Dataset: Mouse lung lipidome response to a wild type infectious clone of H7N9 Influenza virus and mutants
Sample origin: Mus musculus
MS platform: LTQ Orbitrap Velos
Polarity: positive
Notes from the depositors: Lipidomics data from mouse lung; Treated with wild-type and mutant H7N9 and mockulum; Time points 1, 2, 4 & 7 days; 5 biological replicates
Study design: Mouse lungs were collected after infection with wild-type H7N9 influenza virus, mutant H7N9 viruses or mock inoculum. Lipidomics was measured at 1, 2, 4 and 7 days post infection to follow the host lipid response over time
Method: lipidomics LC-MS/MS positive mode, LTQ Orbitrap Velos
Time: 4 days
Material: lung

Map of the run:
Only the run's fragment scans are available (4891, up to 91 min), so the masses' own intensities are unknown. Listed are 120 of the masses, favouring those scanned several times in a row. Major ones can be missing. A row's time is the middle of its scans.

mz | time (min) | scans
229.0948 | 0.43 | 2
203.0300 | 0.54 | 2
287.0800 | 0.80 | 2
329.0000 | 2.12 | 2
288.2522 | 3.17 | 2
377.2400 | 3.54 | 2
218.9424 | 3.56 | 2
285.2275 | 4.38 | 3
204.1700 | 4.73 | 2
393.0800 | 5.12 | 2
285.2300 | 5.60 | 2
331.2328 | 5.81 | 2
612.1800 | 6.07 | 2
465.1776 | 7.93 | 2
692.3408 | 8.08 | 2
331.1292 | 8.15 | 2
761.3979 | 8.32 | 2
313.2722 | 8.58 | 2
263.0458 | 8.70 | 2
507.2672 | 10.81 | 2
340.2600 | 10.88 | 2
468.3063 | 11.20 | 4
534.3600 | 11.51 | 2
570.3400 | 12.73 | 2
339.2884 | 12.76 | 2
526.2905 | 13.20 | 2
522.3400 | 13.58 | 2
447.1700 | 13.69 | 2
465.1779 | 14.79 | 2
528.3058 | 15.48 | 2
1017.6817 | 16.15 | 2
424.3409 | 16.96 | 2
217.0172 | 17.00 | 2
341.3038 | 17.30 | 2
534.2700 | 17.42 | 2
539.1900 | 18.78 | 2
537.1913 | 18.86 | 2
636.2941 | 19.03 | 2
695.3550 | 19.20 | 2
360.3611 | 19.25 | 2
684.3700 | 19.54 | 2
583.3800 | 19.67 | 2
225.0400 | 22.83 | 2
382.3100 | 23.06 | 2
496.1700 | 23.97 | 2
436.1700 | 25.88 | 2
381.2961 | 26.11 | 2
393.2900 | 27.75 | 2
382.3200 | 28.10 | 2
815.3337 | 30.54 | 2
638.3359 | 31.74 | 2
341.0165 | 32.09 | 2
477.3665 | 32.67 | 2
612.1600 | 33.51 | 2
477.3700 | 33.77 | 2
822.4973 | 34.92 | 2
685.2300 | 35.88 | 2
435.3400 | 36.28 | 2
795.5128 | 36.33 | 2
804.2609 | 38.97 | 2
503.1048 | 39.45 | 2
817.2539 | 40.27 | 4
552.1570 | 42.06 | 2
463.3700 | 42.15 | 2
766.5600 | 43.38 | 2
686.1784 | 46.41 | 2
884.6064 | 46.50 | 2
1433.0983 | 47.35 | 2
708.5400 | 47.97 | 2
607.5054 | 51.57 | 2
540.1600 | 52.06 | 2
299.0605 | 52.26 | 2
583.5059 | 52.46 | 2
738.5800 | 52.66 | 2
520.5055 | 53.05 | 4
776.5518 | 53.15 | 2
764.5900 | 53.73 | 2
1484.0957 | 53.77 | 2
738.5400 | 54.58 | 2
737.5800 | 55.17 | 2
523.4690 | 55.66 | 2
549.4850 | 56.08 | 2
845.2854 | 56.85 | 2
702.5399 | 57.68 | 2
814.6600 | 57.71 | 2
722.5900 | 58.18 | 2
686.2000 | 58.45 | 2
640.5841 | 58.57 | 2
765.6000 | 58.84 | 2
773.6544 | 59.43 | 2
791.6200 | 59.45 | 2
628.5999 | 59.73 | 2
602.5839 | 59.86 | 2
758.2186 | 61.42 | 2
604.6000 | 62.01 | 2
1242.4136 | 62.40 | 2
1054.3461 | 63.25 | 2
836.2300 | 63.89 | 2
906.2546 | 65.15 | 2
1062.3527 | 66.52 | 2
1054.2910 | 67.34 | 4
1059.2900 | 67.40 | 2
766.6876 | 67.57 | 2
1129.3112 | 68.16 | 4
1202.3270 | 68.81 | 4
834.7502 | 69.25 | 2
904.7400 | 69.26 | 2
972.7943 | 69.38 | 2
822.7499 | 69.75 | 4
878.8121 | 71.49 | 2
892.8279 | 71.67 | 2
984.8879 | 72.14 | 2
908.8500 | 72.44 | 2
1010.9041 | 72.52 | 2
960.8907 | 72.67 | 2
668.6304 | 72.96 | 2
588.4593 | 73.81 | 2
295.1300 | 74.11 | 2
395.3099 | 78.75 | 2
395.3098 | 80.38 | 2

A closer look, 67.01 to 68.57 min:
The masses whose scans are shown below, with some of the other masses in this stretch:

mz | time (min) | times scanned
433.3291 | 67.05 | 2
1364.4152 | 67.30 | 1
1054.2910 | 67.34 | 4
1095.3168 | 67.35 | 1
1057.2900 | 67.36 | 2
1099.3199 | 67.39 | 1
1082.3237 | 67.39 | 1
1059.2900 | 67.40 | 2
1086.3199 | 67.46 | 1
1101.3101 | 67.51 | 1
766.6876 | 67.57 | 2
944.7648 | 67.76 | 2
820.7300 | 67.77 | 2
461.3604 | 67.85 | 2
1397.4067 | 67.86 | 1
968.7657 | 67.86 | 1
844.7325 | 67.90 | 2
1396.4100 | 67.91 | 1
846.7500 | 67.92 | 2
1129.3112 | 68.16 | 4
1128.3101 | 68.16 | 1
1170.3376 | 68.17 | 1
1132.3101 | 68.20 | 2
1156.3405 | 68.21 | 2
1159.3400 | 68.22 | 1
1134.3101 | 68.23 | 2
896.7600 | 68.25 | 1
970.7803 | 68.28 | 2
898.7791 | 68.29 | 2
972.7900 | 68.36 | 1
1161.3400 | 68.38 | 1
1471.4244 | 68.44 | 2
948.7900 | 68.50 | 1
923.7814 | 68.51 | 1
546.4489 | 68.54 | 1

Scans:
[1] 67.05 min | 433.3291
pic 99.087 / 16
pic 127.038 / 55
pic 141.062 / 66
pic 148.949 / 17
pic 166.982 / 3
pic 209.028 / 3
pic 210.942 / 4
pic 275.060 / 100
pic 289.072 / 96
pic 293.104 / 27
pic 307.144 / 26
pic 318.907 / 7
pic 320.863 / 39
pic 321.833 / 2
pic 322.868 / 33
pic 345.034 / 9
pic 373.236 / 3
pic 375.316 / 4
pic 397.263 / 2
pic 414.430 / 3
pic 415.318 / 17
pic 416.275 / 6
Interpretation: Tentative composition C27H45O4+. Much of the strong signal is not assigned to this ion.

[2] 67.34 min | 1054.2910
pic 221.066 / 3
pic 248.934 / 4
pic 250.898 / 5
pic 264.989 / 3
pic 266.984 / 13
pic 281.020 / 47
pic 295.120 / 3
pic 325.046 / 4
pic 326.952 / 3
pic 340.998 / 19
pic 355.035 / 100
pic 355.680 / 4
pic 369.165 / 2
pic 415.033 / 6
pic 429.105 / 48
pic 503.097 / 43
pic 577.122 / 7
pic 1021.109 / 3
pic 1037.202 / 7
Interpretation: Likely siloxane background ion. A better scan would help confirm this.

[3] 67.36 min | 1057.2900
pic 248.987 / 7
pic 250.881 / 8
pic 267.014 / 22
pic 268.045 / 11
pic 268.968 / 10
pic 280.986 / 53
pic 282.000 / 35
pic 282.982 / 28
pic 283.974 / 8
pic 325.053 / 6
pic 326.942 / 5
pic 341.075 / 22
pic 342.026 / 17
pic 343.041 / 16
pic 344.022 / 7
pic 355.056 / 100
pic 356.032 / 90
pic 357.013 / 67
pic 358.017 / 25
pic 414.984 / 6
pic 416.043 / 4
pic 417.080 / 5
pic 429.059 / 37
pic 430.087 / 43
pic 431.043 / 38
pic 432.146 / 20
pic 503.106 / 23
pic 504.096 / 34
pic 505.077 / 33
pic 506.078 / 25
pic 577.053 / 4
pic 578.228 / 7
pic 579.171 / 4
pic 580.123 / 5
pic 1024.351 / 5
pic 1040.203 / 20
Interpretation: Likely siloxane background ion. A better scan would help confirm this.

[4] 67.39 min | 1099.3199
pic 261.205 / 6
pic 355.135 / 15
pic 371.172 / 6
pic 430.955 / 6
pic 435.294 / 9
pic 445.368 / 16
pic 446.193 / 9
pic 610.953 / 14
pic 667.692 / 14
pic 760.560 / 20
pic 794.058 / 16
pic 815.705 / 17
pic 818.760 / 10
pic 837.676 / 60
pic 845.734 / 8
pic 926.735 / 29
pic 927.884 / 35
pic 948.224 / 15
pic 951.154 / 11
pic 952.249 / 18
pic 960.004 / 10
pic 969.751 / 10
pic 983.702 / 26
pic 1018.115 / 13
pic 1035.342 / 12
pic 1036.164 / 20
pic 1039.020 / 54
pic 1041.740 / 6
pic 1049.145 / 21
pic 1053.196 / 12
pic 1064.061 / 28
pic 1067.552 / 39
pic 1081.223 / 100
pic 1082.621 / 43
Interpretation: Tentative composition C50H60NaO26+. Much of the strong signal is not assigned to this ion.

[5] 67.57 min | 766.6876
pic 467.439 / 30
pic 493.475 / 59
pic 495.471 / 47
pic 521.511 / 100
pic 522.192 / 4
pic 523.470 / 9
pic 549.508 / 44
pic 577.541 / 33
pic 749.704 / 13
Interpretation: Ion formula C47H92NO6+; adduct and structure open. A better scan would help confirm this.

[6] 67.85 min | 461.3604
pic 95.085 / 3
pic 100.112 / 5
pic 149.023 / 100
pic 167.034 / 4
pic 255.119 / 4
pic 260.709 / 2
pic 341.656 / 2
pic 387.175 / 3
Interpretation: Likely formula C29H48O4 ([M+H]+, ion C29H49O4+).
Structure candidates for C29H48O4 [M+H]+, most likely first: 1-O-decyl 2-O-undecyl benzene-1,2-dicarboxylate, CCCCCCCCCCCOC(=O)c1ccccc1C(=O)OCCCCCCCCCC, p=0.16; 2-henicosoxycarbonylbenzoic acid, CCCCCCCCCCCCCCCCCCCCCOC(=O)c1ccccc1C(=O)O, p=0.10; 2-O-heptan-2-yl 1-O-tetradecyl benzene-1,2-dicarboxylate, CCCCCCCCCCCCCCOC(=O)c1ccccc1C(=O)OC(C)CCCCC, p=0.03; something else, p=0.71
Fragment ions: 149.023: C8H5O3+; 167.034: C8H7O4+

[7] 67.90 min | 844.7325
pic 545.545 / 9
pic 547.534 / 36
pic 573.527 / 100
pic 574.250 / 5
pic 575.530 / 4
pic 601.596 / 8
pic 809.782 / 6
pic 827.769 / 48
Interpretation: Ion formula C53H98NO6+; adduct and structure open. A better scan would help confirm this.

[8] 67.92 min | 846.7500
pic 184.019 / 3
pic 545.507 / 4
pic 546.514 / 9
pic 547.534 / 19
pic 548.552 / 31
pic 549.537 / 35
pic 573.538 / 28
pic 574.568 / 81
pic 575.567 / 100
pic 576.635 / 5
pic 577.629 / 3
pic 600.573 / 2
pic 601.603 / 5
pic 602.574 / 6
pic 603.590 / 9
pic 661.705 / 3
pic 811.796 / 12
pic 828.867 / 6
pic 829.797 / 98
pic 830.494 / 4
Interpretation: Tentative composition C53H100NO6+. A better scan would help confirm this.

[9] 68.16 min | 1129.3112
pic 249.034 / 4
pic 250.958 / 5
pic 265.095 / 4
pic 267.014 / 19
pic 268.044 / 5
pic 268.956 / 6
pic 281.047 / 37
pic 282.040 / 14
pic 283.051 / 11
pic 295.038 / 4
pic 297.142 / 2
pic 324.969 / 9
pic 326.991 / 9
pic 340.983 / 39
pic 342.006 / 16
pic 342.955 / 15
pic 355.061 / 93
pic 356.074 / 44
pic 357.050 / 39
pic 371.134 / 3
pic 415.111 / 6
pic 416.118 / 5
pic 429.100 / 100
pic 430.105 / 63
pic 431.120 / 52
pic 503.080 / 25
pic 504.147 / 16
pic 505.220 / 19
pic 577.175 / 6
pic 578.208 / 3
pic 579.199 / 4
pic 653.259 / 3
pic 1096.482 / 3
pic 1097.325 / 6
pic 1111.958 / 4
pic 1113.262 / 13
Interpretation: Likely siloxane background ion. A better scan would help confirm this.

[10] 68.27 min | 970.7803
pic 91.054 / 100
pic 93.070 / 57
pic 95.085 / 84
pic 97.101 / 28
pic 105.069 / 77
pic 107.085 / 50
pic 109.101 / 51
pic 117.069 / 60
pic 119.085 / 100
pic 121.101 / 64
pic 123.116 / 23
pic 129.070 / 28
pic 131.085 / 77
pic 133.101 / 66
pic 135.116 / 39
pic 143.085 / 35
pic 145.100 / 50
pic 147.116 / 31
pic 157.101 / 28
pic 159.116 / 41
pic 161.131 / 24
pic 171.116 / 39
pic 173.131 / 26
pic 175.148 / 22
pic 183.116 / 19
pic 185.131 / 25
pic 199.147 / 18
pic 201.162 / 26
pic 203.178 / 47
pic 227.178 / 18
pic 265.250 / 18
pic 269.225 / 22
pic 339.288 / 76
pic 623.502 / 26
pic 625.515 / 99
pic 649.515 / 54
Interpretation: Tentative composition C63H104NO6+.
Fragment ions: 91.054: C7H7+; 93.070: C7H9+; 95.085: C7H11+; 97.101: C7H13+; 105.069: C8H9+; 107.085: C8H11+; 109.101: C8H13+; 117.069: C9H9+; 119.085: C9H11+; 121.101: C9H13+; 123.116: C9H15+; 129.070: C10H9+; 131.085: C10H11+; 133.101: C10H13+; 135.116: C10H15+; 143.085: C11H11+; 145.100: C11H13+; 147.116: C11H15+; 157.101: C12H13+; 159.116: C12H15+; 161.131: C12H17+; 171.116: C13H15+; 173.131: C13H17+; 175.148: C13H19+; 183.116: C14H15+; 185.131: C14H17+; 199.147: C15H19+; 201.162: C15H21+; 203.178: C15H23+; 227.178: C17H23+; 269.225: C20H29+; 339.288: C21H39O3+; 623.502: C41H67O4+; 625.515: C41H69O4+; 649.515: C43H69O4+

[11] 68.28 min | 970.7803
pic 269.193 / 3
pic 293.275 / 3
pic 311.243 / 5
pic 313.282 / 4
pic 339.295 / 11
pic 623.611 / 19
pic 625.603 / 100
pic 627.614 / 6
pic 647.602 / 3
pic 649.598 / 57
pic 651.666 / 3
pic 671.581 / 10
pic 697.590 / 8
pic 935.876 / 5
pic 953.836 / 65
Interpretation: Ion formula C63H104NO6+; adduct and structure open. A better scan would help confirm this.

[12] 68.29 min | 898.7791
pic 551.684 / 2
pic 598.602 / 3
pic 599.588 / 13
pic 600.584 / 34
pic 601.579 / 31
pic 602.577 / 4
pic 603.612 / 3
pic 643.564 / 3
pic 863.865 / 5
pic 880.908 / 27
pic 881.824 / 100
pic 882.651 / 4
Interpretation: Ion formula C57H104NO6+; adduct and structure open. A better scan would help confirm this. Much of the strong signal is not assigned to this ion.

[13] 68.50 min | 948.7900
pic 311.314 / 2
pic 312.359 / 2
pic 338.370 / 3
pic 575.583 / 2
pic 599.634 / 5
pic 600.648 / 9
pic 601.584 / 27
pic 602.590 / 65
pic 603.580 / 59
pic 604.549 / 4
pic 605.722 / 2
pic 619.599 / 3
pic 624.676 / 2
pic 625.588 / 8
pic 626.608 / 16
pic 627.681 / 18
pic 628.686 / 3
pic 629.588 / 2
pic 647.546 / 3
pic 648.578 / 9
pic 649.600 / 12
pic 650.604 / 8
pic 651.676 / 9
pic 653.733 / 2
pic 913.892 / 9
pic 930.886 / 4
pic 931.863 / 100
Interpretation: Tentative composition C61H104NO6+. What was isolated is the M+2 isotope of that ion.

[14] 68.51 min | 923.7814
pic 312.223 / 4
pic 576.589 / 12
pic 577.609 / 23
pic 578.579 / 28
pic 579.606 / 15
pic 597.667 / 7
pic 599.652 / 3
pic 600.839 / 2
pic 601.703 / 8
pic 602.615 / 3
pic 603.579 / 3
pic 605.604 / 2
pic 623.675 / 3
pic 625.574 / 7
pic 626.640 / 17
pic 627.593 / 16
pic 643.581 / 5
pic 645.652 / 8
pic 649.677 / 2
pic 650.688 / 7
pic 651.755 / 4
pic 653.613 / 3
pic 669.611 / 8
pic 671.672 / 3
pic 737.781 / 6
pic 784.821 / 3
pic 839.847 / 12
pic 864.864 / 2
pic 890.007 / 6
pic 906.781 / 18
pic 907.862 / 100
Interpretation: Tentative composition C59H104NO6+. What was isolated is the M+1 isotope of that ion.

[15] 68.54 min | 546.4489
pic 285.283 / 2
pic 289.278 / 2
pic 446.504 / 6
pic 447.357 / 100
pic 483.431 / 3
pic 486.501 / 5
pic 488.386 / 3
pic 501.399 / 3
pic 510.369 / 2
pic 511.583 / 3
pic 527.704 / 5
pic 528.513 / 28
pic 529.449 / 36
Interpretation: Tentative composition C34H60NO4+. Much of the strong signal is not assigned to this ion.

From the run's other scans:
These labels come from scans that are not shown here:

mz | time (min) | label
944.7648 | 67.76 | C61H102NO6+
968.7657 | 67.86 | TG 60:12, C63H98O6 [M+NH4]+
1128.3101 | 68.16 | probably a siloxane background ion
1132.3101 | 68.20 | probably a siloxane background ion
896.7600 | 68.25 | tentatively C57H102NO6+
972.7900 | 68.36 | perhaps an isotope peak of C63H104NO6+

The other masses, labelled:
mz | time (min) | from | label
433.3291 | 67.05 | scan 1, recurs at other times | tentatively C27H45O4+ (the spectrum may be mixed) (perhaps background, or a peak's tail)
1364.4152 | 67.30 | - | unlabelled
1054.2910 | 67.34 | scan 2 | probably a siloxane background ion
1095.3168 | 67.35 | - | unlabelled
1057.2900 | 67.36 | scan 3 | probably a siloxane background ion
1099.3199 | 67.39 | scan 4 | tentatively C50H60NaO26+ (the spectrum may be mixed)
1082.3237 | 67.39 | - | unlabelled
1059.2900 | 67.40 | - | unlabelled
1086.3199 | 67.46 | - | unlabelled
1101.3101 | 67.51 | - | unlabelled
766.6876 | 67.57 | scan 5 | probably C47H92NO6+
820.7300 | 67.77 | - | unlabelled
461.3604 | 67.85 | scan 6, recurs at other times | probably C29H48O4 [M+H]+ (perhaps background, or a peak's tail)
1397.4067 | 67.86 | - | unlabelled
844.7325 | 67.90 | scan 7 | probably C53H98NO6+
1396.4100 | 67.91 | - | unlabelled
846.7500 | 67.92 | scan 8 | tentatively C53H100NO6+
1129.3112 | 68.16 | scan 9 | probably a siloxane background ion
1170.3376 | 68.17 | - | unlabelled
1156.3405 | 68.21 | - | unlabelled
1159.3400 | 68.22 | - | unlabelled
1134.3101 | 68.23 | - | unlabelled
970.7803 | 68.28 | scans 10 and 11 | tentatively C63H104NO6+
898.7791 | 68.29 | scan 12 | probably C57H104NO6+ (the spectrum may be mixed)
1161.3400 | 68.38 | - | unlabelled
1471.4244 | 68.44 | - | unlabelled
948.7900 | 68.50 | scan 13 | perhaps an isotope peak of C61H104NO6+
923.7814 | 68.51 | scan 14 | perhaps an isotope peak of C59H104NO6+
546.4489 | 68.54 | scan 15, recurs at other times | tentatively C34H60NO4+ (the spectrum may be mixed) (perhaps background, or a peak's tail)